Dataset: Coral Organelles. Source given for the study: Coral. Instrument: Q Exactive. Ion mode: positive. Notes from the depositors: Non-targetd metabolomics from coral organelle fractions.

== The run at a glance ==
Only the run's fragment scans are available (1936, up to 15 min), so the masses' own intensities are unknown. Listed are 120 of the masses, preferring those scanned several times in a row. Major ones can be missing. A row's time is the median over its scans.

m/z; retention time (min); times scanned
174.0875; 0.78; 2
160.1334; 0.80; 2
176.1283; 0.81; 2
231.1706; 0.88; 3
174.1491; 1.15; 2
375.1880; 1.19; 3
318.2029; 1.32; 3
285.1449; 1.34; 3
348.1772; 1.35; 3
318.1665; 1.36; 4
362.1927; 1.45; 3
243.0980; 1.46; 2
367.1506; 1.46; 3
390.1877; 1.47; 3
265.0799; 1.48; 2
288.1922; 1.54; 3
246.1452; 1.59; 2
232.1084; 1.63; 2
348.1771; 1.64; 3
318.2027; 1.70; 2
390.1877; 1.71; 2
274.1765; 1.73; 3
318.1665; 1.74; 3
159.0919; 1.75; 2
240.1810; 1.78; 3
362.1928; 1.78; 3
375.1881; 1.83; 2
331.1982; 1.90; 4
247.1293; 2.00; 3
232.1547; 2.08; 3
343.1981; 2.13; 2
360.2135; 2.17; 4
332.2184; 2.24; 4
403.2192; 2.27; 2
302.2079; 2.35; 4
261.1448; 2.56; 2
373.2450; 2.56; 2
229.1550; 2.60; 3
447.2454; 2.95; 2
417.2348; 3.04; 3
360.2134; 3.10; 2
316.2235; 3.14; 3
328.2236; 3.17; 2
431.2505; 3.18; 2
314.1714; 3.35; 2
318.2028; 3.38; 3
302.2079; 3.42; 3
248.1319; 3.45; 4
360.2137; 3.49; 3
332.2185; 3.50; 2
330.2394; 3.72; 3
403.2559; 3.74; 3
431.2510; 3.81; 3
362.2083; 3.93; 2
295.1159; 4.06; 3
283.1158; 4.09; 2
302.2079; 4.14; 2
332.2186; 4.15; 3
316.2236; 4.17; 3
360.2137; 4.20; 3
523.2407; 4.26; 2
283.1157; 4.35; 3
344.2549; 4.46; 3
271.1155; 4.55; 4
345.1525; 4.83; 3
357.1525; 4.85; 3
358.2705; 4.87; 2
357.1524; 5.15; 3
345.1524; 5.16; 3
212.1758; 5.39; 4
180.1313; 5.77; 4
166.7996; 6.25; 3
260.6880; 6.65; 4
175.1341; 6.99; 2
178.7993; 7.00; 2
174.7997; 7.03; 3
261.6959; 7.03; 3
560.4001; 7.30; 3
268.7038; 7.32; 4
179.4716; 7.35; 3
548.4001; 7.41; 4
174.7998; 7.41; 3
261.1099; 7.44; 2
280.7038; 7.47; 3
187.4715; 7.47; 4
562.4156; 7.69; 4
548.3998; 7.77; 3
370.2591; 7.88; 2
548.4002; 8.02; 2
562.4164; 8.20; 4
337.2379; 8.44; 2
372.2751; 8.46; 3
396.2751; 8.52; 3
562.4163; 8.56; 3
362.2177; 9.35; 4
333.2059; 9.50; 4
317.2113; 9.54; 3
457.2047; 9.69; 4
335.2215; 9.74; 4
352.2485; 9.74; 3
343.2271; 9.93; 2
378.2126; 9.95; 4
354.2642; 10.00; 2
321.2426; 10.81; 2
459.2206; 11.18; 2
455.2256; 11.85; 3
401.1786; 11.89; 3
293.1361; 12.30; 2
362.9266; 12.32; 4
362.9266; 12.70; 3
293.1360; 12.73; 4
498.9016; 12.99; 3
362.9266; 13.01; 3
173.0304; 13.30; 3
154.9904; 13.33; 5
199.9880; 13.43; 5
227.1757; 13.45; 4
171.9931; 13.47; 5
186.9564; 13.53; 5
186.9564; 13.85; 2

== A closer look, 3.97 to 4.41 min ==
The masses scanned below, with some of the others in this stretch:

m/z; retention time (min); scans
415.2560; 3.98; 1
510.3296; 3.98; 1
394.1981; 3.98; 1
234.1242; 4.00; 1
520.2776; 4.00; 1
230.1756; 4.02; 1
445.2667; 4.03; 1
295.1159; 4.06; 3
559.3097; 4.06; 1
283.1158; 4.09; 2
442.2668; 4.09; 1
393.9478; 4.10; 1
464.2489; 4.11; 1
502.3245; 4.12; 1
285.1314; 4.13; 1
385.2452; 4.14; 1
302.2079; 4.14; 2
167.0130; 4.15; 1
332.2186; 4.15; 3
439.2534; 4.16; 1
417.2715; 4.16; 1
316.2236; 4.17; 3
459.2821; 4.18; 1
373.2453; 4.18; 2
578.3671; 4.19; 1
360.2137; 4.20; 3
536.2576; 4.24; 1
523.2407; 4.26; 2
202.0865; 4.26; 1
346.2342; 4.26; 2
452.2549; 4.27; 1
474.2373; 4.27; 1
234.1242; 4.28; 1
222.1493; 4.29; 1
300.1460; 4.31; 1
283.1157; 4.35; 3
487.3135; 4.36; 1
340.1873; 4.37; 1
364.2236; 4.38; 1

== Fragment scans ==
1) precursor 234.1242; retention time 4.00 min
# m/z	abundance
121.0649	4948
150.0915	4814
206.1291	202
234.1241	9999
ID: C12H16N3O2+; most likely C12H15N3O2 as [M+H]+. No structure assigned.
Annotated peaks:
  m/z 121.0649 C8H9O+
  m/z 150.0915 C9H12NO+ (loss of C3H4N2O)
  m/z 206.1291 C11H16N3O+ (loss of CO)
  m/z 234.1241 C12H16N3O2+ precursor

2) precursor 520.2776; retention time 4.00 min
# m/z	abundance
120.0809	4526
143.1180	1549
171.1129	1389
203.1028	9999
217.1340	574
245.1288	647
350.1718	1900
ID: C25H38N5O7+; most likely C25H37N5O7 as [M+H]+. No structure assigned.
Annotated peaks:
  m/z 120.0809 C8H10N+
  m/z 143.1180 C7H15N2O+
  m/z 171.1129 C8H15N2O2+
  m/z 203.1028 C8H15N2O4+
  m/z 217.1340 C13H17N2O+
  m/z 245.1288 C14H17N2O2+
  m/z 350.1718 C17H24N3O5+

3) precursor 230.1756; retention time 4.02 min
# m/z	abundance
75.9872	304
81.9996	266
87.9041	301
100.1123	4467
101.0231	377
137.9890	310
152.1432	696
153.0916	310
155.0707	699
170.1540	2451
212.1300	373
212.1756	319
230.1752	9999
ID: Ion formula probably C12H24NO3+.
Annotated peaks:
  m/z 100.1123 C6H14N+
  m/z 101.0231 C4H5O3+
  m/z 152.1432 C10H18N+ (loss of C2H6O3)
  m/z 153.0916 C9H13O2+
  m/z 170.1540 C10H20NO+ (loss of C2H4O2)
  m/z 230.1752 C12H24NO3+ precursor

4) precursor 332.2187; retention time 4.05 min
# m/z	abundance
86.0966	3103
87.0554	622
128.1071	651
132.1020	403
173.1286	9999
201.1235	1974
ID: C15H30N3O5+; most likely C15H29N3O5 as [M+H]+. No structure assigned.
Annotated peaks:
  m/z 86.0966 C5H12N+
  m/z 87.0554 C3H7N2O+
  m/z 128.1071 C7H14NO+
  m/z 132.1020 C6H14NO2+
  m/z 173.1286 C8H17N2O2+
  m/z 201.1235 C9H17N2O3+
Structure candidates for C15H29N3O5 [M+H]+, most likely first:
  0.16 Ser-Ile-Ile, CCC(C)C(NC(=O)C(NC(=O)C(N)CO)C(C)CC)C(=O)O
  0.10 Ser-Ile-Leu, CCC(C)C(NC(=O)C(N)CO)C(=O)NC(CC(C)C)C(=O)O
  0.04 Ser-Leu-Leu, CC(C)CC(NC(=O)C(CC(C)C)NC(=O)C(N)CO)C(=O)O
  0.04 Ser-Leu-Ile, CCC(C)C(NC(=O)C(CC(C)C)NC(=O)C(N)CO)C(=O)O
  0.66 other

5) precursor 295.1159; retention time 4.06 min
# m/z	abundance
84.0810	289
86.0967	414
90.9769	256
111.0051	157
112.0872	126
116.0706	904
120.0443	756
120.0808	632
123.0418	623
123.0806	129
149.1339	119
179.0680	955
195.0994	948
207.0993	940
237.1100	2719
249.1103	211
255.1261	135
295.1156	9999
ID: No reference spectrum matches. No confident formula. By mass alone: 120.0808 C8H10N+, 116.0706 C5H10NO2+, 86.0967 C5H12N+, 84.0810 C5H10N+.

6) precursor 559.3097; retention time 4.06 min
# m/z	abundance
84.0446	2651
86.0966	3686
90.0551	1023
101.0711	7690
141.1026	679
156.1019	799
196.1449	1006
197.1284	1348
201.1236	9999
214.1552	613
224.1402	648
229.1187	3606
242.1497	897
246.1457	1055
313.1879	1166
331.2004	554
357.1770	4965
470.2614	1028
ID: C24H43N6O9+; most likely C24H42N6O9 as [M+H]+. No structure assigned.
Annotated peaks:
  m/z 84.0446 C4H6NO+
  m/z 86.0966 C5H12N+
  m/z 90.0551 C3H8NO2+
  m/z 101.0711 C4H9N2O+
  m/z 141.1026 C7H13N2O+
  m/z 156.1019 C8H14NO2+
  m/z 196.1449 C10H18N3O+
  m/z 197.1284 C10H17N2O2+
  m/z 201.1236 C9H17N2O3+
  m/z 214.1552 C10H20N3O2+
  m/z 224.1402 C11H18N3O2+
  m/z 229.1187 C10H17N2O4+
  m/z 242.1497 C11H20N3O3+
  m/z 246.1457 C10H20N3O4+
  m/z 313.1879 C14H25N4O4+
  m/z 357.1770 C15H25N4O6+
  m/z 470.2614 C21H36N5O7+ (loss of C3H7NO2)
Structure candidates for C24H42N6O9 [M+H]+, most likely first:
  0.10 CC(C)CC(NC(=O)C(N)CC(=O)O)C(=O)NC(CCC(N)=O)C(=O)NC(CC(C)C)C(=O)NC(C)C(=O)O (in silico)
  0.90 other

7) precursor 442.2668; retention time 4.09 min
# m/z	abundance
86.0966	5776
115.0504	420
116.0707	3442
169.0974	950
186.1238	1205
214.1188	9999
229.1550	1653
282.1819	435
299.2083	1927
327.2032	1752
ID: C20H36N5O6+; most likely C20H35N5O6 as [M+H]+. No structure assigned.
Annotated peaks:
  m/z 86.0966 C5H12N+
  m/z 115.0504 C4H7N2O2+
  m/z 116.0707 C5H10NO2+
  m/z 169.0974 C8H13N2O2+
  m/z 186.1238 C8H16N3O2+
  m/z 214.1188 C9H16N3O3+
  m/z 229.1550 C11H21N2O3+
  m/z 282.1819 C14H24N3O3+
  m/z 299.2083 C14H27N4O3+
  m/z 327.2032 C15H27N4O4+

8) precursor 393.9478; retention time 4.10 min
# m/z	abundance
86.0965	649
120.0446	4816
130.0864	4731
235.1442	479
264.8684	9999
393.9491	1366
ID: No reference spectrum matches. No confident formula. By mass alone: 130.0864 C6H12NO2+, 86.0965 C5H12N+.

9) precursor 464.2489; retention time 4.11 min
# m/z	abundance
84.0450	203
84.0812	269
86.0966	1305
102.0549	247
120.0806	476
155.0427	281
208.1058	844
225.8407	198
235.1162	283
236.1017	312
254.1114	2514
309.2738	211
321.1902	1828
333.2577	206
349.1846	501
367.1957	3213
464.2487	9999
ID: Elutes with scan 7, and together they fit one molecule, C20H35N5O6, as [M+H]+ there and [M+Na]+ here. The ion is then C20H35N5NaO6+.
Annotated peaks:
  m/z 84.0450 C4H6NO+
  m/z 84.0812 C5H10N+
  m/z 86.0966 C5H12N+
  m/z 102.0549 C4H8NO2+
  m/z 120.0806 C8H10N+
  m/z 155.0427 C4H8N2NaO3+
  m/z 208.1058 C8H15N3NaO2+
  m/z 235.1162 C9H16N4NaO2+
  m/z 254.1114 C9H17N3NaO4+
  m/z 321.1902 C14H26N4NaO3+
  m/z 349.1846 C15H26N4NaO4+
  m/z 367.1957 C15H28N4NaO5+ (loss of C5H7NO)
  m/z 464.2487 C20H35N5NaO6+ precursor

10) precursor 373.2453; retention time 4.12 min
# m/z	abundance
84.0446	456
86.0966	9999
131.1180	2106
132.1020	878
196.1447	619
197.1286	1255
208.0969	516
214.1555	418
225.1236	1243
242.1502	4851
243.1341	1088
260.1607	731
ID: [M+H]+ of C17H32N4O5; a weak lead is Gln-Leu-Ile, CCC(C)C(NC(=O)C(CC(C)C)NC(=O)C(N)CCC(N)=O)C(=O)O or something close to it. Likely class: Carboxylic acids and derivatives.
Annotated peaks:
  m/z 84.0446 C4H6NO+
  m/z 86.0966 C5H12N+
  m/z 131.1180 C6H15N2O+
  m/z 132.1020 C6H14NO2+
  m/z 196.1447 C10H18N3O+
  m/z 197.1286 C10H17N2O2+
  m/z 214.1555 C10H20N3O2+
  m/z 225.1236 C11H17N2O3+
  m/z 242.1502 C11H20N3O3+
  m/z 243.1341 C11H19N2O4+
  m/z 260.1607 C11H22N3O4+

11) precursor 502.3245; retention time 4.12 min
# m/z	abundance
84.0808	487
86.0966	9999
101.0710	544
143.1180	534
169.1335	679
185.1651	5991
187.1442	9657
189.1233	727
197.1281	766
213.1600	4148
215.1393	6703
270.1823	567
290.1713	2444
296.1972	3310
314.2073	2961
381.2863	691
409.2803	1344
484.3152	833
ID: C23H44N5O7+; most likely C23H43N5O7 as [M+H]+. No structure assigned.
Annotated peaks:
  m/z 84.0808 C5H10N+
  m/z 86.0966 C5H12N+
  m/z 101.0710 C4H9N2O+
  m/z 143.1180 C7H15N2O+
  m/z 169.1335 C9H17N2O+
  m/z 185.1651 C10H21N2O+
  m/z 187.1442 C9H19N2O2+
  m/z 189.1233 C8H17N2O3+
  m/z 197.1281 C10H17N2O2+
  m/z 213.1600 C11H21N2O2+
  m/z 215.1393 C10H19N2O3+
  m/z 270.1823 C13H24N3O3+
  m/z 290.1713 C12H24N3O5+
  m/z 296.1972 C15H26N3O3+
  m/z 314.2073 C15H28N3O4+
  m/z 409.2803 C21H37N4O4+ (loss of C2H7NO3)
  m/z 484.3152 C23H42N5O6+ (loss of H2O)

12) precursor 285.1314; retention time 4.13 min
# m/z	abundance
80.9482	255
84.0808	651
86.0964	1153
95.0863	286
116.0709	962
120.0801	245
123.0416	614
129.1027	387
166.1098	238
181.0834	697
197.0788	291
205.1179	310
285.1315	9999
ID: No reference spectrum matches. Ranked ion formulas (unconfirmed): C10H17N6O4+ 0.11. By mass alone: 129.1027 C6H13N2O+, 116.0709 C5H10NO2+, 86.0964 C5H12N+, 84.0808 C5H10N+.

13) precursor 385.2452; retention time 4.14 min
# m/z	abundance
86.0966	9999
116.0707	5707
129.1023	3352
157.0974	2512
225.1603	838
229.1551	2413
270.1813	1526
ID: C18H33N4O5+; most likely C18H32N4O5 as [M+H]+. No structure assigned.
Annotated peaks:
  m/z 86.0966 C5H12N+
  m/z 116.0707 C5H10NO2+
  m/z 129.1023 C6H13N2O+
  m/z 157.0974 C7H13N2O2+
  m/z 225.1603 C12H21N2O2+
  m/z 229.1551 C11H21N2O3+
  m/z 270.1813 C13H24N3O3+

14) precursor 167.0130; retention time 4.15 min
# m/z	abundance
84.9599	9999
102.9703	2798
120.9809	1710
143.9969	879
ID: Reads as inorganic or metal-containing ion.

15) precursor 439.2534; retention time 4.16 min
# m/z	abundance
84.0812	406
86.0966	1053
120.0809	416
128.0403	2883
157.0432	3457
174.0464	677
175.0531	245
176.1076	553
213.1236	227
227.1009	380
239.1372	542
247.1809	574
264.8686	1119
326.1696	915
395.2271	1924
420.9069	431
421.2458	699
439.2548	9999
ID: Ion formula probably C19H36N4NaO6+. This ion alone may not settle the call.

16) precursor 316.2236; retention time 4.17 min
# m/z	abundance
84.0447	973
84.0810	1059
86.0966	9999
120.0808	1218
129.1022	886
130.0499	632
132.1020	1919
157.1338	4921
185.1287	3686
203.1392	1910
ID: C15H30N3O4+; most likely C15H29N3O4 as [M+H]+. No structure assigned.
Annotated peaks:
  m/z 84.0447 C4H6NO+
  m/z 84.0810 C5H10N+
  m/z 86.0966 C5H12N+
  m/z 120.0808 C8H10N+
  m/z 129.1022 C6H13N2O+
  m/z 130.0499 C5H8NO3+
  m/z 132.1020 C6H14NO2+
  m/z 157.1338 C8H17N2O+
  m/z 185.1287 C9H17N2O2+
  m/z 203.1392 C9H19N2O3+
Structure candidates for C15H29N3O4 [M+H]+, most likely first:
  0.13 Leu-Ala-Leu, CC(C)CC(N)C(=O)NC(C)C(=O)NC(CC(C)C)C(=O)O
  0.87 other

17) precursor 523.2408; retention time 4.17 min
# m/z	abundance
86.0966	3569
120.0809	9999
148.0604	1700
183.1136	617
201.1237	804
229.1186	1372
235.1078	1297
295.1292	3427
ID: C24H35N4O9+; most likely C24H34N4O9 as [M+H]+. No structure assigned. Likely class: Polypeptides.
Annotated peaks:
  m/z 86.0966 C5H12N+
  m/z 120.0809 C8H10N+
  m/z 148.0604 C5H10NO4+
  m/z 183.1136 C9H15N2O2+
  m/z 201.1237 C9H17N2O3+
  m/z 229.1186 C10H17N2O4+
  m/z 235.1078 C12H15N2O3+
  m/z 295.1292 C14H19N2O5+
Structure candidates for C24H34N4O9 [M+H]+, most likely first:
  0.15 CC(C)CC(N)C(=O)NC(CC(=O)O)C(=O)NC(Cc1ccccc1)C(=O)NC(CCC(=O)O)C(=O)O (in silico)
  0.03 CCC(C)C(N)C(=O)NC(CC(=O)O)C(=O)NC(Cc1ccccc1)C(=O)NC(CCC(=O)O)C(=O)O (in silico)
  0.82 other

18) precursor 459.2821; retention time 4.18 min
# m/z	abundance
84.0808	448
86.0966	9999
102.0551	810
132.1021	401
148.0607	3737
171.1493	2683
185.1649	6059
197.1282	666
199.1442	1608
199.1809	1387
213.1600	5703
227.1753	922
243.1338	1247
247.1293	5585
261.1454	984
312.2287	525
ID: C21H39N4O7+; most likely C21H38N4O7 as [M+H]+. No structure assigned.
Annotated peaks:
  m/z 84.0808 C5H10N+
  m/z 86.0966 C5H12N+
  m/z 102.0551 C4H8NO2+
  m/z 132.1021 C6H14NO2+
  m/z 148.0607 C5H10NO4+
  m/z 171.1493 C9H19N2O+
  m/z 185.1649 C10H21N2O+
  m/z 197.1282 C10H17N2O2+
  m/z 199.1442 C10H19N2O2+
  m/z 199.1809 C11H23N2O+
  m/z 213.1600 C11H21N2O2+
  m/z 227.1753 C12H23N2O2+
  m/z 243.1338 C11H19N2O4+
  m/z 247.1293 C10H19N2O5+
  m/z 261.1454 C11H21N2O5+
  m/z 312.2287 C16H30N3O3+

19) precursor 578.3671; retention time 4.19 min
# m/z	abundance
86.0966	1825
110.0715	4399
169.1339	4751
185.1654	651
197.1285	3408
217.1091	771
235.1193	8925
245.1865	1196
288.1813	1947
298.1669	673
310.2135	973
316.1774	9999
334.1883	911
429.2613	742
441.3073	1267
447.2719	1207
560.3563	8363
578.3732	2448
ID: C28H48N7O6+; most likely C28H47N7O6 as [M+H]+. No structure assigned.
Annotated peaks:
  m/z 86.0966 C5H12N+
  m/z 110.0715 C5H8N3+
  m/z 169.1339 C9H17N2O+
  m/z 185.1654 C10H21N2O+
  m/z 197.1285 C10H17N2O2+
  m/z 217.1091 C11H13N4O+
  m/z 235.1193 C11H15N4O2+
  m/z 245.1865 C12H25N2O3+
  m/z 298.1669 C16H20N5O+
  m/z 310.2135 C16H28N3O3+
  m/z 316.1774 C16H22N5O2+
  m/z 334.1883 C16H24N5O3+
  m/z 429.2613 C22H33N6O3+
  m/z 441.3073 C22H41N4O5+
  m/z 447.2719 C22H35N6O4+
  m/z 560.3563 C28H46N7O5+ (loss of H2O)
  m/z 578.3732 C28H48N7O6+ precursor

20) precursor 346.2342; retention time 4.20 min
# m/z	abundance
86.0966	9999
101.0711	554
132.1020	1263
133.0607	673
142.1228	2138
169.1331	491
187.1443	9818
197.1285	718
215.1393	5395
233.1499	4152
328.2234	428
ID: C16H32N3O5+; most likely C16H31N3O5 as [M+H]+. No structure assigned. Likely class: Polypeptides.
Annotated peaks:
  m/z 86.0966 C5H12N+
  m/z 101.0711 C4H9N2O+
  m/z 132.1020 C6H14NO2+
  m/z 133.0607 C4H9N2O3+
  m/z 142.1228 C8H16NO+
  m/z 169.1331 C9H17N2O+
  m/z 187.1443 C9H19N2O2+
  m/z 197.1285 C10H17N2O2+
  m/z 215.1393 C10H19N2O3+
  m/z 233.1499 C10H21N2O4+
  m/z 328.2234 C16H30N3O4+ (loss of H2O)
Structure candidates for C16H31N3O5 [M+H]+, most likely first:
  0.13 Thr-Ile-Ile, CCC(C)C(NC(=O)C(NC(=O)C(N)C(C)O)C(C)CC)C(=O)O
  0.07 Thr-Ile-Leu, CCC(C)C(NC(=O)C(N)C(C)O)C(=O)NC(CC(C)C)C(=O)O
  0.05 Thr-Leu-Ile, CCC(C)C(NC(=O)C(CC(C)C)NC(=O)C(N)C(C)O)C(=O)O
  0.75 other

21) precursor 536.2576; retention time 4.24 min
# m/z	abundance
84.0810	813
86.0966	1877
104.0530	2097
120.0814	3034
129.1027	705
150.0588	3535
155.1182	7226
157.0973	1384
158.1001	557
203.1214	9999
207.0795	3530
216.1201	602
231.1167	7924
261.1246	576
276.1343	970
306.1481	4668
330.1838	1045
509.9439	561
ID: C22H42N5O6S2+; most likely C22H41N5O6S2 as [M+H]+. No structure assigned.
Annotated peaks:
  m/z 84.0810 C5H10N+
  m/z 86.0966 C5H12N+
  m/z 104.0530 C4H10NS+
  m/z 120.0814 C8H10N+
  m/z 129.1027 C6H13N2O+
  m/z 150.0588 C5H12NO2S+
  m/z 155.1182 C8H15N2O+
  m/z 157.0973 C7H13N2O2+
  m/z 203.1214 C9H19N2OS+
  m/z 207.0795 C7H15N2O3S+
  m/z 261.1246 C14H17N2O3+
  m/z 276.1343 C14H18N3O3+
  m/z 306.1481 C12H24N3O4S+
  m/z 330.1838 C15H28N3O3S+
Structure candidates for C22H41N5O6S2 [M+H]+, most likely first:
  0.05 CSCCC(N)C(=O)NC(C(=O)NC(C(=O)NC(CCSC)C(=O)NCC(=O)O)C(C)C)C(C)C (in silico)
  0.04 CSCCC(N)C(=O)NC(C(=O)NC(CCSC)C(=O)NCC(=O)NC(C(=O)O)C(C)C)C(C)C (in silico)
  0.03 CSCCC(N)C(=O)NC(C(=O)NC(CCSC)C(=O)NC(C(=O)NCC(=O)O)C(C)C)C(C)C (in silico)
  0.88 other

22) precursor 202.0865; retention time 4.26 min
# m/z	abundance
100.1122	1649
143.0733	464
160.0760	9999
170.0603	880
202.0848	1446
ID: Ion formula C12H12NO2+; adduct and structure open. Likely class: Indoles and derivatives.
Annotated peaks:
  m/z 160.0760 C10H10NO+ (loss of C2H2O)
  m/z 170.0603 C11H8NO+ (loss of CH4O)
  m/z 202.0848 C12H12NO2+ precursor

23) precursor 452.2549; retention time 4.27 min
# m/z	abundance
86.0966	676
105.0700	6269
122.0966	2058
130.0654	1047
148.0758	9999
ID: Ion formula probably C26H34N3O4+.
Annotated peaks:
  m/z 86.0966 C5H12N+
  m/z 105.0700 C8H9+
  m/z 122.0966 C8H12N+
  m/z 130.0654 C9H8N+
  m/z 148.0758 C9H10NO+

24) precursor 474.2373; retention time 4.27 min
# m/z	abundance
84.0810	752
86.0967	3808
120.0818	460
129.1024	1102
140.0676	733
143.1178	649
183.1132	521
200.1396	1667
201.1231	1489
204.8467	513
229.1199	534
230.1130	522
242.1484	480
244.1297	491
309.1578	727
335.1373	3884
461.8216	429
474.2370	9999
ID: Ion formula probably C26H33N3NaO4+.
Annotated peaks:
  m/z 84.0810 C5H10N+
  m/z 86.0967 C5H12N+
  m/z 120.0818 C8H10N+
  m/z 129.1024 C6H13N2O+
  m/z 143.1178 C7H15N2O+
  m/z 183.1132 C9H15N2O2+
  m/z 200.1396 C9H18N3O2+
  m/z 201.1231 C9H17N2O3+
  m/z 229.1199 C13H18NaO2+
  m/z 230.1130 C9H16N3O4+
  m/z 242.1484 C9H21N3NaO3+
  m/z 244.1297 C10H18N3O4+
  m/z 309.1578 C17H22N2NaO2+
  m/z 335.1373 C18H20N2NaO3+
  m/z 474.2370 C26H33N3NaO4+ precursor

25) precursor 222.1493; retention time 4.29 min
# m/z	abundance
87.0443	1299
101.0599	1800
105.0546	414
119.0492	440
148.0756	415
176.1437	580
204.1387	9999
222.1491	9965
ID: Ion formula C13H20NO2+; adduct and structure open.
Annotated peaks:
  m/z 87.0443 C4H7O2+
  m/z 101.0599 C5H9O2+
  m/z 119.0492 C8H7O+
  m/z 148.0756 C9H10NO+ (loss of C4H10O)
  m/z 176.1437 C12H18N+ (loss of CH2O2)
  m/z 204.1387 C13H18NO+ (loss of H2O)
  m/z 222.1491 C13H20NO2+ precursor

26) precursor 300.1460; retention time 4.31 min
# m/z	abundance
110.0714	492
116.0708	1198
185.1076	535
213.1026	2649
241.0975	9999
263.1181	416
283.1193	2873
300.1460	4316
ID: C15H18N5O2+; most likely C15H17N5O2 as [M+H]+. No structure assigned.
Annotated peaks:
  m/z 110.0714 C5H8N3+
  m/z 116.0708 C5H10NO2+
  m/z 185.1076 C12H13N2+
  m/z 213.1026 C13H13N2O+ (loss of C2H5N3O)
  m/z 241.0975 C14H13N2O2+ (loss of CH5N3)
  m/z 283.1193 C15H15N4O2+ (loss of NH3)
  m/z 300.1460 C15H18N5O2+ precursor
Structure candidates for C15H17N5O2 [M+H]+, most likely first:
  0.11 N=C(N)NCCC=c1[nH]c(=O)c(=Cc2ccccc2)[nH]c1=O (in silico)
  0.05 NC(N)=NCCC=C1NC(=O)N(C=Cc2ccccc2)C1=O
  0.84 other

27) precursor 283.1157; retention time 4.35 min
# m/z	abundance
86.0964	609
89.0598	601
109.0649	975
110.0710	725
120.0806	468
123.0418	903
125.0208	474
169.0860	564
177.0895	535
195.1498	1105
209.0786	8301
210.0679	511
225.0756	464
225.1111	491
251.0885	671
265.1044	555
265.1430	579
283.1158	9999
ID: C12H20NaO6+; most likely C12H20O6 as [M+Na]+. No structure assigned. A better scan would help confirm this.
Annotated peaks:
  m/z 89.0598 C4H9O2+
  m/z 109.0649 C7H9O+
  m/z 123.0418 C5H8NaO2+
  m/z 125.0208 C4H6NaO3+
  m/z 169.0860 C9H13O3+
  m/z 177.0895 C9H14NaO2+
  m/z 209.0786 C9H14NaO4+ (loss of C3H6O2)
  m/z 251.0885 C11H16NaO5+ (loss of CH4O)
  m/z 265.1044 C12H18NaO5+ (loss of H2O)
  m/z 283.1158 C12H20NaO6+ precursor
Structure candidates for C12H20O6 [M+Na]+, most likely first:
  0.22 1,2,3-tripropanoylglycerol, CCC(=O)OCC(COC(=O)CC)OC(=O)CC
  0.78 other

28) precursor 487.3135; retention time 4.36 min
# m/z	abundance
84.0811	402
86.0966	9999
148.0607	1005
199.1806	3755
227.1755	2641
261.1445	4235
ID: Ion formula C23H43N4O7+; adduct and structure open.
Annotated peaks:
  m/z 84.0811 C5H10N+
  m/z 86.0966 C5H12N+
  m/z 148.0607 C5H10NO4+
  m/z 199.1806 C11H23N2O+
  m/z 227.1755 C12H23N2O2+
  m/z 261.1445 C11H21N2O5+

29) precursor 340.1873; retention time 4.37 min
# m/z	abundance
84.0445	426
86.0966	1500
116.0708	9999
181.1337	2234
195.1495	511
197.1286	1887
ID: [M+H]+ of C16H25N3O5; a weak lead is CCC(C)C(NC(=O)C1CCC(=O)N1)C(=O)N1CCCC1C(=O)O or something close to it.
Annotated peaks:
  m/z 84.0445 C4H6NO+
  m/z 86.0966 C5H12N+
  m/z 116.0708 C5H10NO2+
  m/z 181.1337 C10H17N2O+
  m/z 195.1495 C11H19N2O+
  m/z 197.1286 C10H17N2O2+

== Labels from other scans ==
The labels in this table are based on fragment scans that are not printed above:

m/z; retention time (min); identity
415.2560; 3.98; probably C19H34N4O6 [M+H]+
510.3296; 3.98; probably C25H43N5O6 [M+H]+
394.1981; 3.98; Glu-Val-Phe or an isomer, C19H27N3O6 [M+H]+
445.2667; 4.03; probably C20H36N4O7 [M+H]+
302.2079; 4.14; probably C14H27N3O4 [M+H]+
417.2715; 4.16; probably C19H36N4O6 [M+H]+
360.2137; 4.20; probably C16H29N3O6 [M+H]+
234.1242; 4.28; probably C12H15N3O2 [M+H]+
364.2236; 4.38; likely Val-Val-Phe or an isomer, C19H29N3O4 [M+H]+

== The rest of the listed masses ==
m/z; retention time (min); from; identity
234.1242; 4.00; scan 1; probably C12H15N3O2 [M+H]+
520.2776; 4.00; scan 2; probably C25H37N5O7 [M+H]+
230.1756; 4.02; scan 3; tentatively C12H24NO3+
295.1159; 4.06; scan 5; unassigned
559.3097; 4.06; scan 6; probably C24H42N6O9 [M+H]+
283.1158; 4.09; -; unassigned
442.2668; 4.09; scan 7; probably C20H35N5O6 [M+H]+
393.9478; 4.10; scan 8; unassigned
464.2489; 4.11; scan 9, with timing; probably [M+Na]+ of the molecule that gives 442.2668 (C20H35N5O6)
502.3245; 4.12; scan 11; probably C23H43N5O7 [M+H]+
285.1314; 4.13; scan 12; unassigned
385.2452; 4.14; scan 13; probably C18H32N4O5 [M+H]+
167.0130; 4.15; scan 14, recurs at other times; probably an inorganic or metal-containing ion (perhaps background, or a peak's tail)
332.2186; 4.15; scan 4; probably C15H29N3O5 [M+H]+
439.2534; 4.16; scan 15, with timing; probably [M+Na]+ of the molecule that gives 417.2715 (C19H36N4O6)
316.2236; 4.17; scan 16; probably C15H29N3O4 [M+H]+
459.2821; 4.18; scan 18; probably C21H38N4O7 [M+H]+
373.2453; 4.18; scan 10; tentatively Gln-Leu-Ile or an isomer, C17H32N4O5 [M+H]+
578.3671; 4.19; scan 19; probably C28H47N7O6 [M+H]+
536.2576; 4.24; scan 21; probably C22H41N5O6S2 [M+H]+
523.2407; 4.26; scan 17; probably C24H34N4O9 [M+H]+
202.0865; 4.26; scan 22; C12H12NO2+
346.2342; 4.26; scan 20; probably C16H31N3O5 [M+H]+
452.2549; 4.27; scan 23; tentatively C26H34N3O4+
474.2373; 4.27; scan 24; tentatively C26H33N3NaO4+
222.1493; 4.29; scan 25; C13H20NO2+
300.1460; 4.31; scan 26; probably C15H17N5O2 [M+H]+
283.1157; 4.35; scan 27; probably C12H20O6 [M+Na]+
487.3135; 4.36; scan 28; C23H43N4O7+
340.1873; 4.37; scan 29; tentatively CCC(C)C(NC(=O)C1CCC(=O)N1)C(=O)N1CCCC1C(=O)O or an isomer, C16H25N3O5 [M+H]+

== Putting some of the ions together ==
- At 4.09 min, 2 masses probably come from one molecule, C20H35N5O6: 442.2668 [M+H]+ and 464.2489 [M+Na]+.
- At 4.16 min, 2 masses probably come from one molecule, C19H36N4O6: 417.2715 [M+H]+ and 439.2534 [M+Na]+.